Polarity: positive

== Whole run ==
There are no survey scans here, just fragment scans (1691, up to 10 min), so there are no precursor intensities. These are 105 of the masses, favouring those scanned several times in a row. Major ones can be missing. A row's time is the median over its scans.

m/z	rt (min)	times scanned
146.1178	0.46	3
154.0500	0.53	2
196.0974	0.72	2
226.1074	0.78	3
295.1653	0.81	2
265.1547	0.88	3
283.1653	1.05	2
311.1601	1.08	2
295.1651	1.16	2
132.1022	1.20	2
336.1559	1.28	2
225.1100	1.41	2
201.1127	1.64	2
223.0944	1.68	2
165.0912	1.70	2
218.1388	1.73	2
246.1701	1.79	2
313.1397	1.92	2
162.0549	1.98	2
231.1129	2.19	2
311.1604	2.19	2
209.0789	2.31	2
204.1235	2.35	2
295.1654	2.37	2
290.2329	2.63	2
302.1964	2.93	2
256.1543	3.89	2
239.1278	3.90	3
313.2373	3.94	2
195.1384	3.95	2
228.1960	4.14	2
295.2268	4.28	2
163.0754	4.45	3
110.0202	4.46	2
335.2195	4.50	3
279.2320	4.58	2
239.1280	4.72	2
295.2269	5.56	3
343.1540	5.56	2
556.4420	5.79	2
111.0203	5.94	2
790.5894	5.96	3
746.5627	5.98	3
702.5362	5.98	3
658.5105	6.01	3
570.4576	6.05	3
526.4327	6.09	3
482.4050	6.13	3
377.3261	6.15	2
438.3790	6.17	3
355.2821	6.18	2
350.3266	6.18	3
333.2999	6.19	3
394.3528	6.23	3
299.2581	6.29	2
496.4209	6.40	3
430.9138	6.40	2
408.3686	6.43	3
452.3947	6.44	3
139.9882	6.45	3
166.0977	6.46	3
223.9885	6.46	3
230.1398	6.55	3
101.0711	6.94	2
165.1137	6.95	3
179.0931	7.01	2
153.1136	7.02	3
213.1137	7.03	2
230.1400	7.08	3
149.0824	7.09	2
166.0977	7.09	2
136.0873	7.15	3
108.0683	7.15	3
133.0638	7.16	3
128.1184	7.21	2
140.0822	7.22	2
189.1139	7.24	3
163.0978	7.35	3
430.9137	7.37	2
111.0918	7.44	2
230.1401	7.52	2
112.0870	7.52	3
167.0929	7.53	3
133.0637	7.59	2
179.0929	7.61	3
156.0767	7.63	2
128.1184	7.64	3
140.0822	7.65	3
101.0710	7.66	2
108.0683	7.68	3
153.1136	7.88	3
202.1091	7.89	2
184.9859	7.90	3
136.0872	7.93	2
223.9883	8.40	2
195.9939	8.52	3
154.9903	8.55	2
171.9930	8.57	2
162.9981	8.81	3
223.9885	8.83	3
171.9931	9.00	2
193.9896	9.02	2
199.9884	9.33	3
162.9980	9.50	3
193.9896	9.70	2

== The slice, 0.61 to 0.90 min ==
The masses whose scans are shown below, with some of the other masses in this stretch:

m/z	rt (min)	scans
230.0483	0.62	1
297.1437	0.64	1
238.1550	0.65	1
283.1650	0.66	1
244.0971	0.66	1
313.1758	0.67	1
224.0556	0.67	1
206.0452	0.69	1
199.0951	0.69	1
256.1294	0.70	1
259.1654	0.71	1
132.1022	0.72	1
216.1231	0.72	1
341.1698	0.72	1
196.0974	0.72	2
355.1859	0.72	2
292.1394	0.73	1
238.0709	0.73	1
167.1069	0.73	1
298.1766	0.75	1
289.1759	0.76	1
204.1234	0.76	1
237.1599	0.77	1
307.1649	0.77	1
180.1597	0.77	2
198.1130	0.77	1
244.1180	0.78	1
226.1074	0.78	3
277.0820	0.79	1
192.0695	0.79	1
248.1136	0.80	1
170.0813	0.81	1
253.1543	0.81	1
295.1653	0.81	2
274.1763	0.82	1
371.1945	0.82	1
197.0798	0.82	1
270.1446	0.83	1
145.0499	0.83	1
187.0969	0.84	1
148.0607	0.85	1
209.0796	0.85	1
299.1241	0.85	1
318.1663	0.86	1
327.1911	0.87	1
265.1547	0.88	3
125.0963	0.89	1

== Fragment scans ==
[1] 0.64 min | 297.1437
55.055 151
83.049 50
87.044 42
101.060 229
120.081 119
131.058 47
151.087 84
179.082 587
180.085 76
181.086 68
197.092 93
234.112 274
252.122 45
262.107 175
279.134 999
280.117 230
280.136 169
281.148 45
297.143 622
Ion formula probably C14H21N2O5+. This ion alone may not settle the call.
Assigned peaks: 297.143 = C14H21N2O5+ (precursor); 279.134 = C14H19N2O4+ (loss of H2O); 262.107 = C14H16NO4+ (loss of H2O + NH3); 234.112 = C13H16NO3+ (loss of CH5NO2); 197.092 = C9H13N2O3+; 179.082 = C9H11N2O2+; 151.087 = C8H11N2O+; 120.081 = C8H10N+; 101.060 = C5H9O2+; 87.044 = C4H7O2+; 83.049 = C5H7O+; 55.055 = C4H7+

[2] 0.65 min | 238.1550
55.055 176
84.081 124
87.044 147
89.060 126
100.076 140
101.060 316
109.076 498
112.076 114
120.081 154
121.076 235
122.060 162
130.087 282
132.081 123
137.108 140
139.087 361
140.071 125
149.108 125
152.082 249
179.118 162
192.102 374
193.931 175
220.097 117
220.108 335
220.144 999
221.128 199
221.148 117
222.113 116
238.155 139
Ion formula probably C12H20N3O2+.
Assigned peaks: 238.155 = C12H20N3O2+ (precursor); 221.128 = C12H17N2O2+ (loss of NH3); 220.144 = C12H18N3O+ (loss of H2O); 192.102 = C11H14NO2+ (loss of CH6N2); 179.118 = C10H15N2O+ (loss of C2H5NO); 152.082 = C7H10N3O+ (loss of C5H10O); 149.108 = C9H13N2+ (loss of C3H7NO2); 140.071 = C7H10NO2+ (loss of C5H10N2); 139.087 = C7H11N2O+ (loss of C5H9NO); 137.108 = C8H13N2+; 132.081 = C9H10N+; 130.087 = C6H12NO2+; 122.060 = C7H8NO+; 121.076 = C7H9N2+; 120.081 = C8H10N+; 112.076 = C6H10NO+; 109.076 = C6H9N2+; 101.060 = C5H9O2+; 100.076 = C5H10NO+; 87.044 = C4H7O2+; 84.081 = C5H10N+; 55.055 = C4H7+

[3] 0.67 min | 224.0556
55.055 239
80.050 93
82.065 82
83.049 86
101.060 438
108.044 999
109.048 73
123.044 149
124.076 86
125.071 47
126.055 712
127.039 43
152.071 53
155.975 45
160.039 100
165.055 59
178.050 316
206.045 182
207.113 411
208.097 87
Ion C10H10NO5+, likely [M+H]+ of C10H9NO5; structure open.
Assigned peaks: 206.045 = C10H8NO4+ (loss of H2O); 178.050 = C9H8NO3+ (loss of CH2O2); 165.055 = C9H9O3+ (loss of CHNO2); 160.039 = C9H6NO2+ (loss of CH2O2 + H2O); 152.071 = C8H10NO2+ (loss of C2O3); 127.039 = C6H7O3+ (loss of C4H3NO2); 126.055 = C6H8NO2+ (loss of C4H2O3); 124.076 = C7H10NO+ (loss of C3O4); 123.044 = C7H7O2+; 108.044 = C6H6NO+; 83.049 = C5H7O+; 80.050 = C5H6N+; 55.055 = C4H7+

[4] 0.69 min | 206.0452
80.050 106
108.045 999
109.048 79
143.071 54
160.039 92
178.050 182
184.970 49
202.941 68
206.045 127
Comes out with scan 3, and the two masses fit one molecule, C10H9NO5, as [M+H]+ there and [M+H-H2O]+ here. The ion is then C10H8NO4+.
Assigned peaks: 206.045 = C10H8NO4+ (precursor); 178.050 = C9H8NO3+ (loss of CO); 160.039 = C9H6NO2+ (loss of CH2O2); 108.045 = C6H6NO+ (loss of C4H2O3)
Structure candidates for C10H7NO4 [M+H]+, most likely first: N#CCC12C=CC(O1)C1C(=O)OC(=O)C12 0.05; 7-amino-1,6-benzodioxocine-2,5-dione, Nc1cccc2c1OC(=O)C=CC(=O)O2 0.05; other 0.90

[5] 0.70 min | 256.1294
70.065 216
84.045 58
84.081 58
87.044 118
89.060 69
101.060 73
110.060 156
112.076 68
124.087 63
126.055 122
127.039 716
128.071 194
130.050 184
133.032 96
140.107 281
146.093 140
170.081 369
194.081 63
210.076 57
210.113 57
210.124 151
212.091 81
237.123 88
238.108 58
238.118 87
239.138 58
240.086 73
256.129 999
Ion C11H18N3O4+, likely [M+H]+ of C11H17N3O4; structure open.
Assigned peaks: 256.129 = C11H18N3O4+ (precursor); 238.118 = C11H16N3O3+ (loss of H2O); 212.091 = C10H14NO4+ (loss of CH4N2); 210.124 = C10H16N3O2+ (loss of CH2O2); 210.076 = C10H12NO4+ (loss of CH6N2); 194.081 = C10H12NO3+ (loss of CH6N2O); 170.081 = C8H12NO3+ (loss of C3H6N2O); 146.093 = C5H12N3O2+; 140.107 = C8H14NO+; 130.050 = C5H8NO3+; 128.071 = C6H10NO2+; 127.039 = C6H7O3+; 126.055 = C6H8NO2+; 124.087 = C6H10N3+; 112.076 = C6H10NO+; 110.060 = C6H8NO+; 101.060 = C5H9O2+; 89.060 = C4H9O2+; 87.044 = C4H7O2+; 84.081 = C5H10N+; 84.045 = C4H6NO+; 70.065 = C4H8N+

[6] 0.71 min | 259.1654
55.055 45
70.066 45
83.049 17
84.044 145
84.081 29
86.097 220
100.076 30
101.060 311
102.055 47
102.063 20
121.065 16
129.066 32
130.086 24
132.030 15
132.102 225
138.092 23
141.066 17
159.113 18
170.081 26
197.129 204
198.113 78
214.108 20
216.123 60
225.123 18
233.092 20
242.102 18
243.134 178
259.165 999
Composition C12H23N2O4+; not identified further.
Assigned peaks: 259.165 = C12H23N2O4+ (precursor); 243.134 = C11H19N2O4+ (loss of CH4); 225.123 = C11H17N2O3+; 216.123 = C10H18NO4+ (loss of C2H5N); 214.108 = C10H16NO4+ (loss of C2H7N); 198.113 = C10H16NO3+ (loss of C2H7NO); 197.129 = C10H17N2O2+ (loss of C2H6O2); 170.081 = C8H12NO3+ (loss of C4H11NO); 159.113 = C7H15N2O2+; 141.066 = C6H9N2O2+; 138.092 = C8H12NO+; 132.102 = C6H14NO2+; 132.030 = C4H6NO4+; 130.086 = C6H12NO2+; 129.066 = C5H9N2O2+; 121.065 = C8H9O+; 102.055 = C4H8NO2+; 101.060 = C5H9O2+; 100.076 = C5H10NO+; 86.097 = C5H12N+; 84.081 = C5H10N+; 84.044 = C4H6NO+; 83.049 = C5H7O+; 70.066 = C4H8N+; 55.055 = C4H7+

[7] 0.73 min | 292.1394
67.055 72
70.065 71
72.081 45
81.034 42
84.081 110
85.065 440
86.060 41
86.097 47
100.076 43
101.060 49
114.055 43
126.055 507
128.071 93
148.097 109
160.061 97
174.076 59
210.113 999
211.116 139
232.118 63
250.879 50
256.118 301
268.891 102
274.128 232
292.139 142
Ion C12H22NO7+, likely [M+H]+ of C12H21NO7; structure open.
Assigned peaks: 292.139 = C12H22NO7+ (precursor); 274.128 = C12H20NO6+ (loss of H2O); 256.118 = C12H18NO5+ (loss of 2 H2O); 232.118 = C10H18NO5+ (loss of C2H4O2); 210.113 = C11H16NO3+; 174.076 = C7H12NO4+; 160.061 = C6H10NO4+; 148.097 = C6H14NO3+; 128.071 = C6H10NO2+; 126.055 = C6H8NO2+; 114.055 = C5H8NO2+; 101.060 = C5H9O2+; 100.076 = C5H10NO+; 86.097 = C5H12N+; 86.060 = C4H8NO+; 85.065 = C5H9O+; 84.081 = C5H10N+; 81.034 = C5H5O+; 72.081 = C4H10N+; 70.065 = C4H8N+; 67.055 = C5H7+

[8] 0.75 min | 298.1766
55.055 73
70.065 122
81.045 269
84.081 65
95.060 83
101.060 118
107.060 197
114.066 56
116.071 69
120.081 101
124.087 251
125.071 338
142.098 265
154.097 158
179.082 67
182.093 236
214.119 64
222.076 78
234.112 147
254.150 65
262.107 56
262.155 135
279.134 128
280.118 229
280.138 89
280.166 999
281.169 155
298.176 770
Ion C14H24N3O4+, likely [M+H]+ of C14H23N3O4; structure open.
Assigned peaks: 298.176 = C14H24N3O4+ (precursor); 280.166 = C14H22N3O3+ (loss of H2O); 262.155 = C14H20N3O2+ (loss of 2 H2O); 254.150 = C12H20N3O3+ (loss of C2H4O); 234.112 = C13H16NO3+; 214.119 = C9H16N3O3+ (loss of C5H8O); 182.093 = C8H12N3O2+; 179.082 = C9H11N2O2+; 154.097 = C7H12N3O+; 142.098 = C6H12N3O+; 125.071 = C6H9N2O+; 124.087 = C6H10N3+; 120.081 = C8H10N+; 116.071 = C5H10NO2+; 114.066 = C4H8N3O+; 107.060 = C6H7N2+; 101.060 = C5H9O2+; 95.060 = C5H7N2+; 84.081 = C5H10N+; 81.045 = C4H5N2+; 70.065 = C4H8N+; 55.055 = C4H7+
Structure candidates for C14H23N3O4 [M+H]+, most likely first: O=C(O)CCCCCCC(=O)NC(CO)Cc1cnc[nH]1 (in silico) 0.20; other 0.80

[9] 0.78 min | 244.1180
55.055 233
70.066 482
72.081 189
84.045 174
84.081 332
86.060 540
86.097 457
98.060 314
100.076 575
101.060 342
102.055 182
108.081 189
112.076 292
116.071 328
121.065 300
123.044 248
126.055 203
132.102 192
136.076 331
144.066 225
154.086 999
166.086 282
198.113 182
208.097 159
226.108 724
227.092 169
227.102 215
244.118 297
Ion C11H18NO5+, likely [M+H]+ of C11H17NO5; structure open.
Assigned peaks: 244.118 = C11H18NO5+ (precursor); 227.092 = C11H15O5+ (loss of NH3); 226.108 = C11H16NO4+ (loss of H2O); 208.097 = C11H14NO3+ (loss of 2 H2O); 198.113 = C10H16NO3+ (loss of CH2O2); 166.086 = C9H12NO2+ (loss of C2H6O3); 154.086 = C8H12NO2+ (loss of C3H6O3); 144.066 = C6H10NO3+; 136.076 = C8H10NO+; 132.102 = C6H14NO2+; 126.055 = C6H8NO2+; 123.044 = C7H7O2+; 121.065 = C8H9O+; 116.071 = C5H10NO2+; 112.076 = C6H10NO+; 108.081 = C7H10N+; 102.055 = C4H8NO2+; 101.060 = C5H9O2+; 100.076 = C5H10NO+; 98.060 = C5H8NO+; 86.097 = C5H12N+; 86.060 = C4H8NO+; 84.081 = C5H10N+; 84.045 = C4H6NO+; 72.081 = C4H10N+; 70.066 = C4H8N+; 55.055 = C4H7+
Structure candidates for C11H17NO5 [M+H]+, most likely first: CC(C)C(NC(=O)CC=CCC(=O)O)C(=O)O (in silico) 0.11; 2-(cyclobutanecarbonylamino)hexanedioic acid, O=C(O)CCCC(NC(=O)C1CCC1)C(=O)O 0.09; 2-(3-methylbut-2-enoylamino)hexanedioic acid, CC(C)=CC(=O)NC(CCCC(=O)O)C(=O)O 0.05; CC(CCC(=O)O)C(=O)N1CCCC1C(=O)O 0.04; other 0.71

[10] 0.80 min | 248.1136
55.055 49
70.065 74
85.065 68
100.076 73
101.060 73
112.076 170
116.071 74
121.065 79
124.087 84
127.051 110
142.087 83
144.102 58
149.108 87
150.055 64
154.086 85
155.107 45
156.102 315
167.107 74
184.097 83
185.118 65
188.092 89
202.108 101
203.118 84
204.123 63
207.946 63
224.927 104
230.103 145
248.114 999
Ion formula probably C10H18NO6+.
Assigned peaks: 248.114 = C10H18NO6+ (precursor); 230.103 = C10H16NO5+ (loss of H2O); 204.123 = C9H18NO4+ (loss of CO2); 202.108 = C9H16NO4+ (loss of CH2O2); 188.092 = C8H14NO4+ (loss of C2H4O2); 184.097 = C9H14NO3+ (loss of CH2O2 + H2O); 156.102 = C8H14NO2+ (loss of C2H4O4); 155.107 = C9H15O2+ (loss of CH3NO4); 154.086 = C8H12NO2+ (loss of C2H6O4); 150.055 = C8H8NO2+; 144.102 = C7H14NO2+; 142.087 = C7H12NO2+; 121.065 = C8H9O+; 116.071 = C5H10NO2+; 112.076 = C6H10NO+; 101.060 = C5H9O2+; 100.076 = C5H10NO+; 85.065 = C5H9O+; 70.065 = C4H8N+; 55.055 = C4H7+

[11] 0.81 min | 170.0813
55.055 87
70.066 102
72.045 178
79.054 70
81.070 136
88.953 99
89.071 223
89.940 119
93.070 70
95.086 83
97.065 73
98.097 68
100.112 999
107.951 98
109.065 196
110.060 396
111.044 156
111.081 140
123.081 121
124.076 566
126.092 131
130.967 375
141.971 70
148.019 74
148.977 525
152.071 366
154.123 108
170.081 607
Composition C8H12NO3+; not identified further.

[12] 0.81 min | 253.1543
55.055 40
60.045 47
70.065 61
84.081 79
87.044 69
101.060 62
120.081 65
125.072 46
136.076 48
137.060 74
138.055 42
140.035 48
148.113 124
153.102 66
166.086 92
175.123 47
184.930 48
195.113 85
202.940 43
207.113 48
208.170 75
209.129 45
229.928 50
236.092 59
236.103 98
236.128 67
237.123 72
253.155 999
Ion formula probably C13H21N2O3+. A better scan would help confirm this.
Assigned peaks: 253.155 = C13H21N2O3+ (precursor); 237.123 = C12H17N2O3+ (loss of CH4); 236.128 = C13H18NO3+ (loss of NH3); 209.129 = C11H17N2O2+ (loss of C2H4O); 207.113 = C11H15N2O2+ (loss of C2H6O); 195.113 = C10H15N2O2+ (loss of C3H6O); 175.123 = C11H15N2+ (loss of C2H6O3); 166.086 = C9H12NO2+ (loss of C4H9NO); 153.102 = C8H13N2O+; 148.113 = C10H14N+; 140.035 = C6H6NO3+; 138.055 = C7H8NO2+; 137.060 = C8H9O2+; 136.076 = C8H10NO+; 125.072 = C6H9N2O+; 120.081 = C8H10N+; 101.060 = C5H9O2+; 87.044 = C4H7O2+; 84.081 = C5H10N+; 70.065 = C4H8N+; 60.045 = C2H6NO+; 55.055 = C4H7+

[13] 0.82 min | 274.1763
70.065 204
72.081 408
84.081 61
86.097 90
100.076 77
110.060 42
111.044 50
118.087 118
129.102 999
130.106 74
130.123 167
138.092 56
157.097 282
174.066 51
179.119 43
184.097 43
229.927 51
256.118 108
Ion C12H24N3O4+, likely [M+H]+ of C12H23N3O4; structure open.
Assigned peaks: 184.097 = C9H14NO3+ (loss of C3H10N2O); 179.119 = C10H15N2O+; 157.097 = C7H13N2O2+; 138.092 = C8H12NO+; 130.123 = C7H16NO+; 129.102 = C6H13N2O+; 118.087 = C5H12NO2+; 111.044 = C6H7O2+; 110.060 = C6H8NO+; 100.076 = C5H10NO+; 86.097 = C5H12N+; 84.081 = C5H10N+; 72.081 = C4H10N+; 70.065 = C4H8N+
Structure candidates for C12H23N3O4 [M+H]+, most likely first: Gly-Val-Val, CC(C)C(NC(=O)C(NC(=O)CN)C(C)C)C(=O)O 0.45; Val-Gly-Val, CC(C)C(N)C(=O)NCC(=O)NC(C(=O)O)C(C)C 0.05; other 0.50

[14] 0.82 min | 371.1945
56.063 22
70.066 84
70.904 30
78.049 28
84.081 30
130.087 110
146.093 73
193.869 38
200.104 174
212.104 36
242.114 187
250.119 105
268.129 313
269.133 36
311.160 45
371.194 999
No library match. No confident formula. By mass alone: 146.093 C5H12N3O2+, 130.087 C6H12NO2+, 84.081 C5H10N+, 70.066 C4H8N+. Possible markers: 70.066 (proline immonium).

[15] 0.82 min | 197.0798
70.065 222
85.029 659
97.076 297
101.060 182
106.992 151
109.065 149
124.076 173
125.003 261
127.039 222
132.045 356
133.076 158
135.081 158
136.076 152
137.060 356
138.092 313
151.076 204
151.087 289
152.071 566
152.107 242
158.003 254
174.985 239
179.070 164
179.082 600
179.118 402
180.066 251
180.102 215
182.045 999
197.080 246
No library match. No confident formula. Mass differences fit H2O to 179.070. By mass alone: 152.071 C8H10NO2+, 151.087 C8H11N2O+, 137.060 C8H9O2+, 135.081 C9H11O+, 133.076 C8H9N2+, 127.039 C6H7O3+, 124.076 C7H10NO+, 109.065 C7H9O+, 101.060 C5H9O2+, 85.029 C4H5O2+.

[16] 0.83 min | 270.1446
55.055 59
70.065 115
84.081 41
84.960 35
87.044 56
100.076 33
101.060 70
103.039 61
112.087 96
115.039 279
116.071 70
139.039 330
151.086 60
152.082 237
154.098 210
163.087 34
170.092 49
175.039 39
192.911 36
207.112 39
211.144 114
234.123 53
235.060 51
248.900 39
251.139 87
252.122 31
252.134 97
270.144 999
Ion formula probably C12H20N3O4+. A better scan would help confirm this.
Assigned peaks: 270.144 = C12H20N3O4+ (precursor); 252.134 = C12H18N3O3+ (loss of H2O); 234.123 = C12H16N3O2+ (loss of 2 H2O); 211.144 = C11H19N2O2+ (loss of CHNO2); 207.112 = C11H15N2O2+ (loss of CH5NO2); 170.092 = C7H12N3O2+; 163.087 = C9H11N2O+; 154.098 = C7H12N3O+; 152.082 = C7H10N3O+; 151.086 = C8H11N2O+; 139.039 = C7H7O3+; 116.071 = C5H10NO2+; 115.039 = C5H7O3+; 112.087 = C5H10N3+; 103.039 = C4H7O3+; 101.060 = C5H9O2+; 100.076 = C5H10NO+; 87.044 = C4H7O2+; 84.081 = C5H10N+; 70.065 = C4H8N+; 55.055 = C4H7+

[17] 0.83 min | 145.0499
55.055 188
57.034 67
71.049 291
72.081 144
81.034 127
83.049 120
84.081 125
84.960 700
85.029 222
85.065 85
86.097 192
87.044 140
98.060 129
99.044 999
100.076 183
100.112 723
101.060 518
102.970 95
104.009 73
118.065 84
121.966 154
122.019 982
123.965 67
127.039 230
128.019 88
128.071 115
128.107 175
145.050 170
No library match. No confident formula. Mass differences fit H2O to 127.039, CO2 to 101.060, CH2O2 to 99.044, C2H2O3 to 71.049. By mass alone: 127.039 C6H7O3+, 101.060 C5H9O2+, 99.044 C5H7O2+, 87.044 C4H7O2+, 85.065 C5H9O+, 85.029 C4H5O2+, 83.049 C5H7O+, 81.034 C5H5O+, 71.049 C4H7O+, 57.034 C3H5O+, 55.055 C4H7+.

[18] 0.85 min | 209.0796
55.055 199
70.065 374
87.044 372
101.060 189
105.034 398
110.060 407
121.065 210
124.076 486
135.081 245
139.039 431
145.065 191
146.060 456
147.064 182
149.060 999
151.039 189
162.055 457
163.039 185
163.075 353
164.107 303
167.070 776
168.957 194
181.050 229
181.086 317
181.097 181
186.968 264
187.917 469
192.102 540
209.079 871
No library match. No confident formula. Mass differences fit C2H2O to 167.070, CH2O2 to 163.075. By mass alone: 139.039 C7H7O3+, 135.081 C9H11O+, 121.065 C8H9O+, 101.060 C5H9O2+, 87.044 C4H7O2+, 70.065 C4H8N+, 55.055 C4H7+. Possible markers: 70.065 (proline immonium).

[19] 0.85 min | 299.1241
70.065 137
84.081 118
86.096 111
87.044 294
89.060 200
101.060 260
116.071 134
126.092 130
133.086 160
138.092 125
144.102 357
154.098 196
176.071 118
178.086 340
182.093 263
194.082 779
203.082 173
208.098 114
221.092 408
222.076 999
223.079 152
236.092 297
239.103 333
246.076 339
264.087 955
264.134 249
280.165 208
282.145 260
Ion formula probably C13H19N2O6+.
Assigned peaks: 264.087 = C13H14NO5+ (loss of H2O + NH3); 246.076 = C13H12NO4+ (loss of 2 H2O + NH3); 239.103 = C11H15N2O4+ (loss of C2H4O2); 236.092 = C12H14NO4+ (loss of CH5NO2); 222.076 = C11H12NO4+ (loss of C2H7NO2); 221.092 = C11H13N2O3+ (loss of C2H6O3); 208.098 = C11H14NO3+ (loss of C2H5NO3); 203.082 = C11H11N2O2+; 194.082 = C10H12NO3+; 178.086 = C10H12NO2+; 176.071 = C10H10NO2+; 144.102 = C7H14NO2+; 138.092 = C8H12NO+; 133.086 = C6H13O3+; 126.092 = C7H12NO+; 116.071 = C5H10NO2+; 101.060 = C5H9O2+; 89.060 = C4H9O2+; 87.044 = C4H7O2+; 86.096 = C5H12N+; 84.081 = C5H10N+; 70.065 = C4H8N+
Structure candidates for C13H15NO6 [M+NH4]+, most likely first: O=C(O)CCc1cc(O)c2n(c1=O)C(C(=O)O)CCC2 0.16; other 0.84

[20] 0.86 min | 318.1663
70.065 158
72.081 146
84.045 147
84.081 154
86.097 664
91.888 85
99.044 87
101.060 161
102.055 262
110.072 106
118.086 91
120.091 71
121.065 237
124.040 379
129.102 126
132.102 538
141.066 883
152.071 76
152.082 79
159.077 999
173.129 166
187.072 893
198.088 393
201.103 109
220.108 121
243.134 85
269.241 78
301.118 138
Tentatively Gly-Glu-Leu, CC(C)CC(NC(=O)C(CCC(=O)O)NC(=O)CN)C(=O)O or a related isomer (C13H23N3O6, [M+H]+).
Assigned peaks: 243.134 = C11H19N2O4+ (loss of C2H5NO2); 220.108 = C11H14N3O2+; 201.103 = C12H13N2O+; 198.088 = C8H12N3O3+; 187.072 = C7H11N2O4+; 173.129 = C8H17N2O2+; 159.077 = C6H11N2O3+; 152.082 = C7H10N3O+; 152.071 = C8H10NO2+; 141.066 = C6H9N2O2+; 132.102 = C6H14NO2+; 129.102 = C6H13N2O+; 124.040 = C6H6NO2+; 121.065 = C8H9O+; 118.086 = C5H12NO2+; 110.072 = C5H8N3+; 102.055 = C4H8NO2+; 101.060 = C5H9O2+; 99.044 = C5H7O2+; 86.097 = C5H12N+; 84.081 = C5H10N+; 84.045 = C4H6NO+; 72.081 = C4H10N+; 70.065 = C4H8N+
Structure candidates for C13H23N3O6 [M+H]+, most likely first: Gly-Glu-Leu, CC(C)CC(NC(=O)C(CCC(=O)O)NC(=O)CN)C(=O)O 0.33; Gly-Glu-Ile, CCC(C)C(NC(=O)C(CCC(=O)O)NC(=O)CN)C(=O)O 0.09; other 0.58

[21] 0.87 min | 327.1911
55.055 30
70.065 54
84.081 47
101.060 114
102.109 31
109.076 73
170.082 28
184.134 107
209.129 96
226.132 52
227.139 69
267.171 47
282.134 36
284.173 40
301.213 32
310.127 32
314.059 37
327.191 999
Ion C16H27N2O5+, likely [M+H]+ of C16H26N2O5; structure open. A better scan would help confirm this.
Assigned peaks: 327.191 = C16H27N2O5+ (precursor); 284.173 = C14H24N2O4+•; 282.134 = C14H20NO5+ (loss of C2H7N); 267.171 = C14H23N2O3+ (loss of C2H4O2); 227.139 = C11H19N2O3+; 226.132 = C11H18N2O3+•; 209.129 = C11H17N2O2+; 184.134 = C10H18NO2+; 170.082 = C8H12NO3+; 109.076 = C6H9N2+; 101.060 = C5H9O2+; 84.081 = C5H10N+; 70.065 = C4H8N+; 55.055 = C4H7+
Structure candidates for C16H26N2O5 [M+H]+, most likely first: CC(C)(C)OC(=O)N1CCCC(C(=O)N2CCCC2C(=O)O)C1 0.31; other 0.69

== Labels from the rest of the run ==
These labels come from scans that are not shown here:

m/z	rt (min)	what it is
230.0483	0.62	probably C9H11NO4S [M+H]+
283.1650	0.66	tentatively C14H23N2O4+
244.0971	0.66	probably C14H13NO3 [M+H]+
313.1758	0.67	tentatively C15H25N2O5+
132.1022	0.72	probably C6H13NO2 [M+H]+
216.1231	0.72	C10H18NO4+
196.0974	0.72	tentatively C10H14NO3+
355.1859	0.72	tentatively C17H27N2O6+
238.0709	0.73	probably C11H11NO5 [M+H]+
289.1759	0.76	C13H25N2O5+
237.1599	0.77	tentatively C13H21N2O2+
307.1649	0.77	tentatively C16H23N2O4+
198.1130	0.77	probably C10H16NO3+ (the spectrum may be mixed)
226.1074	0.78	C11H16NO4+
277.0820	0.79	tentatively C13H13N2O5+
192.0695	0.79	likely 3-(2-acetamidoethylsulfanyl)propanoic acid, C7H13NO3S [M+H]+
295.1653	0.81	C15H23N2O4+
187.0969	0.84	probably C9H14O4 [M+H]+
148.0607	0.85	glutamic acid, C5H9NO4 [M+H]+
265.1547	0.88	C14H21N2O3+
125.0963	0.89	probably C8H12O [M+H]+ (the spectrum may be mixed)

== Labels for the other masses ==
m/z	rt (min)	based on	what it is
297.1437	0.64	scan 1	tentatively C14H21N2O5+
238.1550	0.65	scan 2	tentatively C12H20N3O2+
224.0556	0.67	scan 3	probably C10H9NO5 [M+H]+
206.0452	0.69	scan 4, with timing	probably [M+H-H2O]+ of the molecule that gives 224.0556 (C10H9NO5)
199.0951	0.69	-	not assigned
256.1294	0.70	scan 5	probably C11H17N3O4 [M+H]+
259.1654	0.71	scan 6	C12H23N2O4+
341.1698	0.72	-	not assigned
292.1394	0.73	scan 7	probably C12H21NO7 [M+H]+
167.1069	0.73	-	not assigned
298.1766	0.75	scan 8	probably C14H23N3O4 [M+H]+
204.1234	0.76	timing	probably [M+NH4]+ of the molecule that gives 187.0969 (C9H14O4)
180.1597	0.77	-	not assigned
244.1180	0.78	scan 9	probably C11H17NO5 [M+H]+
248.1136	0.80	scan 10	tentatively C10H18NO6+
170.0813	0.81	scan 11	probably C8H12NO3+
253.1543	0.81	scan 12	tentatively C13H21N2O3+
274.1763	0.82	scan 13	probably C12H23N3O4 [M+H]+
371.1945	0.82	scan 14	not assigned
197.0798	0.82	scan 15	not assigned
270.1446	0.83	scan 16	tentatively C12H20N3O4+
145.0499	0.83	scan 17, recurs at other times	not assigned (perhaps background, or a peak's tail)
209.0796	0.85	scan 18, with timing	probably [M+Na]+ of the molecule that gives 187.0969 (C9H14O4)
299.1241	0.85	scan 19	tentatively C13H19N2O6+
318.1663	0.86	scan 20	tentatively Gly-Glu-Leu or an isomer, C13H23N3O6 [M+H]+
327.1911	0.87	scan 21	probably C16H26N2O5 [M+H]+

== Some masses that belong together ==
- At 0.67 min, 2 masses probably come from one molecule, C10H9NO5: 224.0556 [M+H]+ and 206.0452 [M+H-H2O]+.
- At 0.84 min, 3 masses probably come from one molecule, C9H14O4: 187.0969 [M+H]+, 209.0796 [M+Na]+ and 204.1234 [M+NH4]+.